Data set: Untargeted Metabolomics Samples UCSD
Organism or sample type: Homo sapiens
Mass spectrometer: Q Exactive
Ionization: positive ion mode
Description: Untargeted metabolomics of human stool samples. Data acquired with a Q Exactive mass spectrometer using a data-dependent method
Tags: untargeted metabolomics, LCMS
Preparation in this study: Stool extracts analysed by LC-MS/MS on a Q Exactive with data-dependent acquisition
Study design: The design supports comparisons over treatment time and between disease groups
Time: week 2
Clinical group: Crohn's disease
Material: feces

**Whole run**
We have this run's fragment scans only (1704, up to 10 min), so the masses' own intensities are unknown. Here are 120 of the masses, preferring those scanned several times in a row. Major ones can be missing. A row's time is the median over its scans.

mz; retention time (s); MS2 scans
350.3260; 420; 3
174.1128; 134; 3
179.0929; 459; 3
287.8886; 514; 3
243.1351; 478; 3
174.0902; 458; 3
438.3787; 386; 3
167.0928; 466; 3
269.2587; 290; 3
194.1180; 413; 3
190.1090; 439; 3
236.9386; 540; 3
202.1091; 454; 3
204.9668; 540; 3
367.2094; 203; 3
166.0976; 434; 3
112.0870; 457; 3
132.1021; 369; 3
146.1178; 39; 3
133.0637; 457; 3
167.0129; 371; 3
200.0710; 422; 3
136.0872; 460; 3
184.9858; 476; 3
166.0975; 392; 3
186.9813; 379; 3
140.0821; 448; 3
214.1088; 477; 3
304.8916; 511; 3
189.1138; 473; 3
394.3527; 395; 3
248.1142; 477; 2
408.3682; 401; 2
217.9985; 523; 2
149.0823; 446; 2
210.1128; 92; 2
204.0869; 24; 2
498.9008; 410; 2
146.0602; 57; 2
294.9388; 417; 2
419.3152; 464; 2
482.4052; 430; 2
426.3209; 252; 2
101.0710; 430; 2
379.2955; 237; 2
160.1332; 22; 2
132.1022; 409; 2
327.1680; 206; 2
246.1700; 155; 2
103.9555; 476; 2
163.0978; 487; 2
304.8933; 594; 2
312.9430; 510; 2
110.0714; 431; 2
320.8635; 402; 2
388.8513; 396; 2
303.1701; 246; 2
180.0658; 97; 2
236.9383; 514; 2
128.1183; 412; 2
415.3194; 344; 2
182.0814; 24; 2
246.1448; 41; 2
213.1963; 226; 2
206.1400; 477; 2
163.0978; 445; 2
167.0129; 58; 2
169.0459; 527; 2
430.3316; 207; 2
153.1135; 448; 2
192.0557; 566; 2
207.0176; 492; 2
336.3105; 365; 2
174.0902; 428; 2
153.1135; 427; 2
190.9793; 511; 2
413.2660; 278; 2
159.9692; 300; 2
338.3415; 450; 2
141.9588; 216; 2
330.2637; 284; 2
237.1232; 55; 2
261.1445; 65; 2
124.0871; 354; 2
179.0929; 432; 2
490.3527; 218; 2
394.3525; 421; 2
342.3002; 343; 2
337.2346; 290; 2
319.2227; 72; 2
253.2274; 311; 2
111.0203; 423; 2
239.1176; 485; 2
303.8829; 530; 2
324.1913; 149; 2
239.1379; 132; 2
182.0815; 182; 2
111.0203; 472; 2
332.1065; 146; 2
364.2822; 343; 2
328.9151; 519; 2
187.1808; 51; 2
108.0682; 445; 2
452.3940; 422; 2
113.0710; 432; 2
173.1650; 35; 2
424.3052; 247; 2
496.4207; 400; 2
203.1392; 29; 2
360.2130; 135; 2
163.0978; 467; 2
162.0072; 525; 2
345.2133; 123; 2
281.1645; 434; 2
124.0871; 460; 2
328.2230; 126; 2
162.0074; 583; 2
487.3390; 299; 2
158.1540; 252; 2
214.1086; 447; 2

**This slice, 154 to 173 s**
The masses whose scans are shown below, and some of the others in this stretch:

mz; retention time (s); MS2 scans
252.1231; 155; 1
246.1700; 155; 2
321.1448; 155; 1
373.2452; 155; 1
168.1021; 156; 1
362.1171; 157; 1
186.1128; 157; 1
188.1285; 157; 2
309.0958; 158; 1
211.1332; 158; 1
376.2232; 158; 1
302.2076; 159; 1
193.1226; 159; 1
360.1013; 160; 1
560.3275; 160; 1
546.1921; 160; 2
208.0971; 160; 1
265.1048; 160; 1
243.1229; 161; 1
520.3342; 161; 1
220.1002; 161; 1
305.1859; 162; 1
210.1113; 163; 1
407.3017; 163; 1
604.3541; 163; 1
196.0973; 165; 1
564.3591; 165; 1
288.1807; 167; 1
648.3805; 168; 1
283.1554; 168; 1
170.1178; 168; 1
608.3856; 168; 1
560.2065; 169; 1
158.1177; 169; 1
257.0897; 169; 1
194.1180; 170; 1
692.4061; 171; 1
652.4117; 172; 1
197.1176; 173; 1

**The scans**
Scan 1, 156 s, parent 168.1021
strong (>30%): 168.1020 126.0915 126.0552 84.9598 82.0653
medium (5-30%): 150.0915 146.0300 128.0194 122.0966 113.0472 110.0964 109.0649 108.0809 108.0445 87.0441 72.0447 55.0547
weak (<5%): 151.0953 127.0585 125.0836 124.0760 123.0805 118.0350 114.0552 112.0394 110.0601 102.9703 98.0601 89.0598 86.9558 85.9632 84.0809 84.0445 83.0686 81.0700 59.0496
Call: The ion is C9H14NO2+. (p = 0.92).
Peak formulas, by exact mass:
  55.0547 C4H7+
  59.0496 C3H7O+
  72.0447 C3H6NO+ loss of C6H8O
  81.0700 C6H9+ loss of C3H5NO2
  82.0653 C5H8N+ loss of C4H6O2
  84.0445 C4H6NO+ loss of C5H8O
  84.0809 C5H10N+ loss of C4H4O2
  87.0441 C4H7O2+ loss of C5H7N
  98.0601 C5H8NO+ loss of C4H6O
  108.0445 C6H6NO+ loss of C3H8O
  108.0809 C7H10N+ loss of C2H4O2
  109.0649 C7H9O+ loss of C2H5NO
  110.0601 C6H8NO+ loss of C3H6O
  110.0964 C7H12N+ loss of C2H2O2
  112.0394 C5H6NO2+ loss of C4H8
  114.0552 C5H8NO2+ loss of C4H6
  122.0966 C8H12N+ loss of CH2O2
  123.0805 C8H11O+ loss of CH3NO
  124.0760 C7H10NO+ loss of C2H4O
  126.0552 C6H8NO2+ loss of C3H6
  126.0915 C7H12NO+ loss of C2H2O
  150.0915 C9H12NO+ loss of H2O
  168.1020 C9H14NO2+ precursor

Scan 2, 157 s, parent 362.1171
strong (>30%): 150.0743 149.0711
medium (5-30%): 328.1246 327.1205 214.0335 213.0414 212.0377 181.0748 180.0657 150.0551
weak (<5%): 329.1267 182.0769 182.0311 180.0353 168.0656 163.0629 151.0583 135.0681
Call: C17H20N3O4S+; most likely C17H19N3O4S as [M+H]+. No structure assigned. (p = 1.00).
Chance of each structure for C17H19N3O4S [M+H]+:
  5-hydroxyomeprazole, COc1ccc2nc([S+]([O-])Cc3ncc(CO)c(OC)c3C)[nH]c2c1, p=9%
  COc1ccc2nc(SCc3ncc(CO)c(OC)c3CO)[nH]c2c1 (in silico), p=3%
  other, p=88%
Peak formulas, by exact mass:
  149.0711 C8H9N2O+
  150.0551 C8H8NO2+
  151.0583 C9H11S+
  168.0656 C8H10NO3+
  180.0657 C9H10NO3+
  212.0377 C9H10NO3S+
  213.0414 C12H7NO3+•

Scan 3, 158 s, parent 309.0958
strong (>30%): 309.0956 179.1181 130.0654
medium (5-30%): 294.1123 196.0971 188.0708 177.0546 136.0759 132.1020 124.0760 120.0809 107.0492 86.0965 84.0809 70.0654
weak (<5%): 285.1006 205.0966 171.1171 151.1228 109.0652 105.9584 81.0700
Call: The ion is C14H14N4NaO3+. This ion alone may not settle the call.

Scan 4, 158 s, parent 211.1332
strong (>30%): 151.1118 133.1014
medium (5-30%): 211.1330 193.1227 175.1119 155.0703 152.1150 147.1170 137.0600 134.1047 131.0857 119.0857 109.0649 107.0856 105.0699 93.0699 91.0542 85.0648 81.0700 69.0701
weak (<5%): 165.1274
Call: Putatively Jasmonic acid (C12H18O3, [M+H]+): C(=O)(O)CC1CCC(=O)C1CC=CCC.
Peak formulas, by exact mass:
  69.0701 C5H9+
  81.0700 C6H9+
  85.0648 C5H9O+
  91.0542 C7H7+
  93.0699 C7H9+
  105.0699 C8H9+
  107.0856 C8H11+
  109.0649 C7H9O+
  119.0857 C9H11+ loss of C3H8O3
  131.0857 C10H11+
  133.1014 C10H13+ loss of C2H6O3
  137.0600 C8H9O2+ loss of C4H10O
  147.1170 C11H15+ loss of CH2O2 + H2O
  151.1118 C10H15O+ loss of C2H4O2
  155.0703 C8H11O3+ loss of C4H8
  165.1274 C11H17O+ loss of CH2O2
  175.1119 C12H15O+ loss of 2 H2O
  193.1227 C12H17O2+ loss of H2O
  211.1330 C12H19O3+ precursor

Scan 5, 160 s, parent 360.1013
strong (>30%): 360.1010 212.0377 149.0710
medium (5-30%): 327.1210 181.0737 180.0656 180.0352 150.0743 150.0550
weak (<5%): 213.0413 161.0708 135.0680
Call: Omeprazole sulfide 5-carboxylic acid, C17H17N3O4S, [M+H]+, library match (level 2). SMILES COc1ccc2[nH]c(SCc3ncc(C(=O)O)c(OC)c3C)nc2c1.
Peak formulas, by exact mass:
  149.0710 C8H9N2O+
  150.0550 C8H8NO2+
  161.0708 C9H9N2O+
  180.0656 C9H10NO3+
  212.0377 C9H10NO3S+
  327.1210 C17H17N3O4+•
  360.1010 C17H18N3O4S+ precursor

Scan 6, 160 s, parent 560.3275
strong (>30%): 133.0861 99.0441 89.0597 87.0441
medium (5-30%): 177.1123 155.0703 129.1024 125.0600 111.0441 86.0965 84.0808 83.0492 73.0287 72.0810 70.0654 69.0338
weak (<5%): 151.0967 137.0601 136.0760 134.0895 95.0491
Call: C24H50NO13+; most likely C24H46O13 as [M+NH4]+. No structure assigned. (p = 0.96).
Peak formulas, by exact mass:
  69.0338 C4H5O+
  73.0287 C3H5O2+
  83.0492 C5H7O+
  87.0441 C4H7O2+
  89.0597 C4H9O2+
  95.0491 C6H7O+
  99.0441 C5H7O2+
  111.0441 C6H7O2+
  125.0600 C7H9O2+
  133.0861 C6H13O3+
  137.0601 C8H9O2+
  151.0967 C6H15O4+
  155.0703 C8H11O3+
  177.1123 C8H17O4+

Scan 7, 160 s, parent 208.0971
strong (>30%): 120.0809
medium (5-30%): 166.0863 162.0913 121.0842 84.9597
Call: [M+H]+, C11H13NO3, CC(=O)NC(Cc1ccccc1)C(=O)O, N-acetylphenylalanine [level 2] No standard was run, so an isomer is possible.
Peak formulas, by exact mass:
  120.0809 C8H10N+ phenylalanine immonium
  162.0913 C10H12NO+ loss of CH2O2
  166.0863 C9H12NO2+ loss of C2H2O

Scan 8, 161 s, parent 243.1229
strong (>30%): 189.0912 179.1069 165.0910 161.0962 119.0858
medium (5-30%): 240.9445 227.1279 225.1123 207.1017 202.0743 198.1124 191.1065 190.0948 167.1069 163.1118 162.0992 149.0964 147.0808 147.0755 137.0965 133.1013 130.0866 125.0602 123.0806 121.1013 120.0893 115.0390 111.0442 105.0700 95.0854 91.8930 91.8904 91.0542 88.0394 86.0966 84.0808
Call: Formula C12H18O5 ([M+H]+), rings plus double bonds: 4. No structure assigned.
Peak formulas, by exact mass:
  91.0542 C7H7+
  95.0854 C7H11+
  105.0700 C8H9+
  111.0442 C6H7O2+
  115.0390 C5H7O3+
  119.0858 C9H11+
  121.1013 C9H13+
  123.0806 C8H11O+
  125.0602 C7H9O2+
  133.1013 C10H13+
  137.0965 C9H13O+
  147.0808 C10H11O+
  149.0964 C10H13O+ loss of C2H6O4
  161.0962 C11H13O+
  163.1118 C11H15O+ loss of CH4O4
  165.0910 C10H13O2+ loss of C2H6O3
  167.1069 C10H15O2+ loss of C2H4O3
  179.1069 C11H15O2+ loss of CH2O2 + H2O
  189.0912 C12H13O2+ loss of 3 H2O
  207.1017 C12H15O3+ loss of 2 H2O
  225.1123 C12H17O4+ loss of H2O

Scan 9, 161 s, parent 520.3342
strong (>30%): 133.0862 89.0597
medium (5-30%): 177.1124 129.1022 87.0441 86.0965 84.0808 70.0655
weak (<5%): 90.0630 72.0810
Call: The ion is C22H50NO12+. (p = 0.98).
Peak formulas, by exact mass:
  87.0441 C4H7O2+
  89.0597 C4H9O2+
  133.0862 C6H13O3+
  177.1124 C8H17O4+

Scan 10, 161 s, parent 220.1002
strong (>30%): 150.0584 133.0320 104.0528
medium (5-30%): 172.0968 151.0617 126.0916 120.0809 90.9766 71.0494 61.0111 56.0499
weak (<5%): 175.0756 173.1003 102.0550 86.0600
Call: Putatively Met-C4:0 (C9H17NO3S, [M+H]+): CCCC(=O)NC(CCSC)C(=O)O.
Peak formulas, by exact mass:
  56.0499 C3H6N+
  61.0111 C2H5S+
  71.0494 C4H7O+
  102.0550 C4H8NO2+
  104.0528 C4H10NS+
  126.0916 C7H12NO+ loss of C2H6O2S
  133.0320 C5H9O2S+ loss of C4H9NO
  150.0584 C5H12NO2S+ loss of C4H6O
  172.0968 C8H14NO3+ loss of CH4S

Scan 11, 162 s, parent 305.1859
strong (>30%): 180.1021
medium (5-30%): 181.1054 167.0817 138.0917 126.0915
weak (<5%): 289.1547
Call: Ranked ion formulas (unconfirmed): C17H25N2O3+ 0.55. The first would be C17H24N2O3 as [M+H]+. Under C17H25N2O3+: assigned ions: 289.1547 C16H21N2O3+, 180.1021 C10H14NO2+, 167.0817 C8H11N2O2+, 138.0917 C8H12NO+, 126.0915 C7H12NO+. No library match.

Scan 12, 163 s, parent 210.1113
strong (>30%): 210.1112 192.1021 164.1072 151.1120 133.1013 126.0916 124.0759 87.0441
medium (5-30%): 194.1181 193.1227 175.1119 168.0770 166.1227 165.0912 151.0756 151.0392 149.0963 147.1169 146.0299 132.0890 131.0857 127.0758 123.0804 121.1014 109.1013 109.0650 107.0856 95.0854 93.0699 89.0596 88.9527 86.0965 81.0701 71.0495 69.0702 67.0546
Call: The ion is C11H16NO3+. (p = 0.98).
Peak formulas, by exact mass:
  67.0546 C5H7+
  69.0702 C5H9+
  71.0495 C4H7O+
  81.0701 C6H9+
  86.0965 C5H12N+
  87.0441 C4H7O2+
  93.0699 C7H9+
  95.0854 C7H11+
  107.0856 C8H11+
  109.0650 C7H9O+
  109.1013 C8H13+
  121.1014 C9H13+ loss of C2H3NO3
  123.0804 C8H11O+ loss of C3H5NO2
  124.0759 C7H10NO+ loss of C4H6O2
  126.0916 C7H12NO+ loss of C4H4O2
  127.0758 C7H11O2+ loss of C4H5NO
  131.0857 C10H11+ loss of CH5NO3
  133.1013 C10H13+ loss of CH3NO3
  149.0963 C10H13O+ loss of CH3NO2
  151.0392 C8H7O3+ loss of C3H9N
  151.0756 C9H11O2+ loss of C2H5NO
  151.1120 C10H15O+ loss of CHNO2
  164.1072 C10H14NO+ loss of CH2O2
  165.0912 C10H13O2+ loss of CH3NO
  166.1227 C10H16NO+ loss of CO2
  192.1021 C11H14NO2+ loss of H2O
  210.1112 C11H16NO3+ precursor

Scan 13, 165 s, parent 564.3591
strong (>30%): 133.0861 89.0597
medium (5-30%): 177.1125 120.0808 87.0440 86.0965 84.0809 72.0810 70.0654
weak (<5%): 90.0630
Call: The ion is C24H54NO13+. (p = 1.00). Class: Organooxygen compounds.
Peak formulas, by exact mass:
  87.0440 C4H7O2+
  89.0597 C4H9O2+
  133.0861 C6H13O3+
  177.1125 C8H17O4+

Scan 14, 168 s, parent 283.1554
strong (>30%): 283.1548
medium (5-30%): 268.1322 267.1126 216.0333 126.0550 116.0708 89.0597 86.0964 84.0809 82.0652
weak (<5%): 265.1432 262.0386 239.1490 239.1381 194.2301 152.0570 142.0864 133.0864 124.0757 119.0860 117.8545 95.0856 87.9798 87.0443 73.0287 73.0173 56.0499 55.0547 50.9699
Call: Low-mass fragments fit 133.0864 C6H13O3+, 124.0757 C7H10NO+, 119.0860 C9H11+, 95.0856 C7H11+, 89.0597 C4H9O2+, 87.0443 C4H7O2+, 86.0964 C5H12N+, 84.0809 C5H10N+, 82.0652 C5H8N+, 73.0287 C3H5O2+, 56.0499 C3H6N+, 55.0547 C4H7+. No formula scored well. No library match.

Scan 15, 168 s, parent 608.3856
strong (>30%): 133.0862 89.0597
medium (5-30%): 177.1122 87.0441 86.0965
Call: The ion is C26H58NO14+. (p = 0.99).
Peak formulas, by exact mass:
  87.0441 C4H7O2+
  89.0597 C4H9O2+
  133.0862 C6H13O3+
  177.1122 C8H17O4+

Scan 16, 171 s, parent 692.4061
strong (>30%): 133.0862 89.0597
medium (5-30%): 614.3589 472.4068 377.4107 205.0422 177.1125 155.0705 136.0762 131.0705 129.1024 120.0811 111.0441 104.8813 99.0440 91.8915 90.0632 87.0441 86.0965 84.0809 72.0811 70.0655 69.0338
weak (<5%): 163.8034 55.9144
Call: C30H62NO16+; most likely C30H58O16 as [M+NH4]+. No structure assigned. (p = 0.93).
Chance of each structure for C30H58O16 [M+NH4]+:
  OCCOCCOCCOCCOCCOCCOC1COC2C(OCCOCCOCCOCCOCCOCCO)COC12 (in silico), p=13%
  O=C(O)CCCCC(=O)OCCOCCOCCOCCOCCOCCOCCOCCOCCOCCOCCOCCO, p=5%
  O=C(CCCCC(=O)OCCOCCOCCOCCOCCOCCO)OCCOCCOCCOCCOCCOCCO (in silico), p=3%
  other, p=79%
Peak formulas, by exact mass:
  69.0338 C4H5O+
  87.0441 C4H7O2+
  89.0597 C4H9O2+
  99.0440 C5H7O2+
  111.0441 C6H7O2+
  131.0705 C6H11O3+
  133.0862 C6H13O3+
  155.0705 C8H11O3+
  177.1125 C8H17O4+

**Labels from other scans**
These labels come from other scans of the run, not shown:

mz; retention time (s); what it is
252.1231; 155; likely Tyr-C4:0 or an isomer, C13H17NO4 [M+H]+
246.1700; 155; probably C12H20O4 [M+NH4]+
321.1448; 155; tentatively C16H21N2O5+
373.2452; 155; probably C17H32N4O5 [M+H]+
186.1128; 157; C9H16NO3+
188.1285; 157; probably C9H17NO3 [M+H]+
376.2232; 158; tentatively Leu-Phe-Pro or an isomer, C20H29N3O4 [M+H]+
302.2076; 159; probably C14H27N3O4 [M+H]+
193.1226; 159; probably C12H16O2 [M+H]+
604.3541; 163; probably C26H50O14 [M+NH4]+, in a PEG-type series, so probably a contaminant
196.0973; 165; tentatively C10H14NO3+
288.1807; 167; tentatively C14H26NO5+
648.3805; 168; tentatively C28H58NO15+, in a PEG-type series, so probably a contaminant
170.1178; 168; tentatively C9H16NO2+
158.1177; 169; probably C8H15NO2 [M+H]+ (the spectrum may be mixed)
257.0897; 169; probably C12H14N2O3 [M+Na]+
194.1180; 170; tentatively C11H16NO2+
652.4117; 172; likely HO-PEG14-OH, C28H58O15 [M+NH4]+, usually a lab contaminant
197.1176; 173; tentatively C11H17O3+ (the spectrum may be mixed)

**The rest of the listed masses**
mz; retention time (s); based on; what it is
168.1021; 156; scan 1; C9H14NO2+
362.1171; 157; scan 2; probably C17H19N3O4S [M+H]+
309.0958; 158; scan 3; probably C14H14N4NaO3+
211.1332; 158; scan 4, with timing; putatively Jasmonic acid, C12H18O3 [M+H]+, though it may just be [M+H-H2O]+ of the molecule that gives 246.1700 (C12H20O4)
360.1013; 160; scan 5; putatively Omeprazole sulfide 5-carboxylic acid, C17H17N3O4S [M+H]+
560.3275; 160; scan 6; probably C24H46O13 [M+NH4]+, in a PEG-type series, so probably a contaminant
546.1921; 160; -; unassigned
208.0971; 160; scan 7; putatively N-acetylphenylalanine, C11H13NO3 [M+H]+
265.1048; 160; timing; probably [M+Na]+ of the molecule that gives 243.1229 (C12H18O5)
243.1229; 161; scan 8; probably C12H18O5 [M+H]+
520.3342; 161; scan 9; C22H50NO12+
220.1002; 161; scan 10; putatively Met-C4:0, C9H17NO3S [M+H]+
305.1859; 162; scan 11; unassigned
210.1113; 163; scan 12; C11H16NO3+
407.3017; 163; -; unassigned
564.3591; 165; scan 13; C24H54NO13+
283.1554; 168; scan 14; unassigned
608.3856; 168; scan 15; C26H58NO14+
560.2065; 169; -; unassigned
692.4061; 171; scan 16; probably C30H58O16 [M+NH4]+, in a PEG-type series, so probably a contaminant

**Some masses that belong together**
- At 161 s, 2 masses probably come from one molecule, C12H18O5: 243.1229 [M+H]+ and 265.1048 [M+Na]+.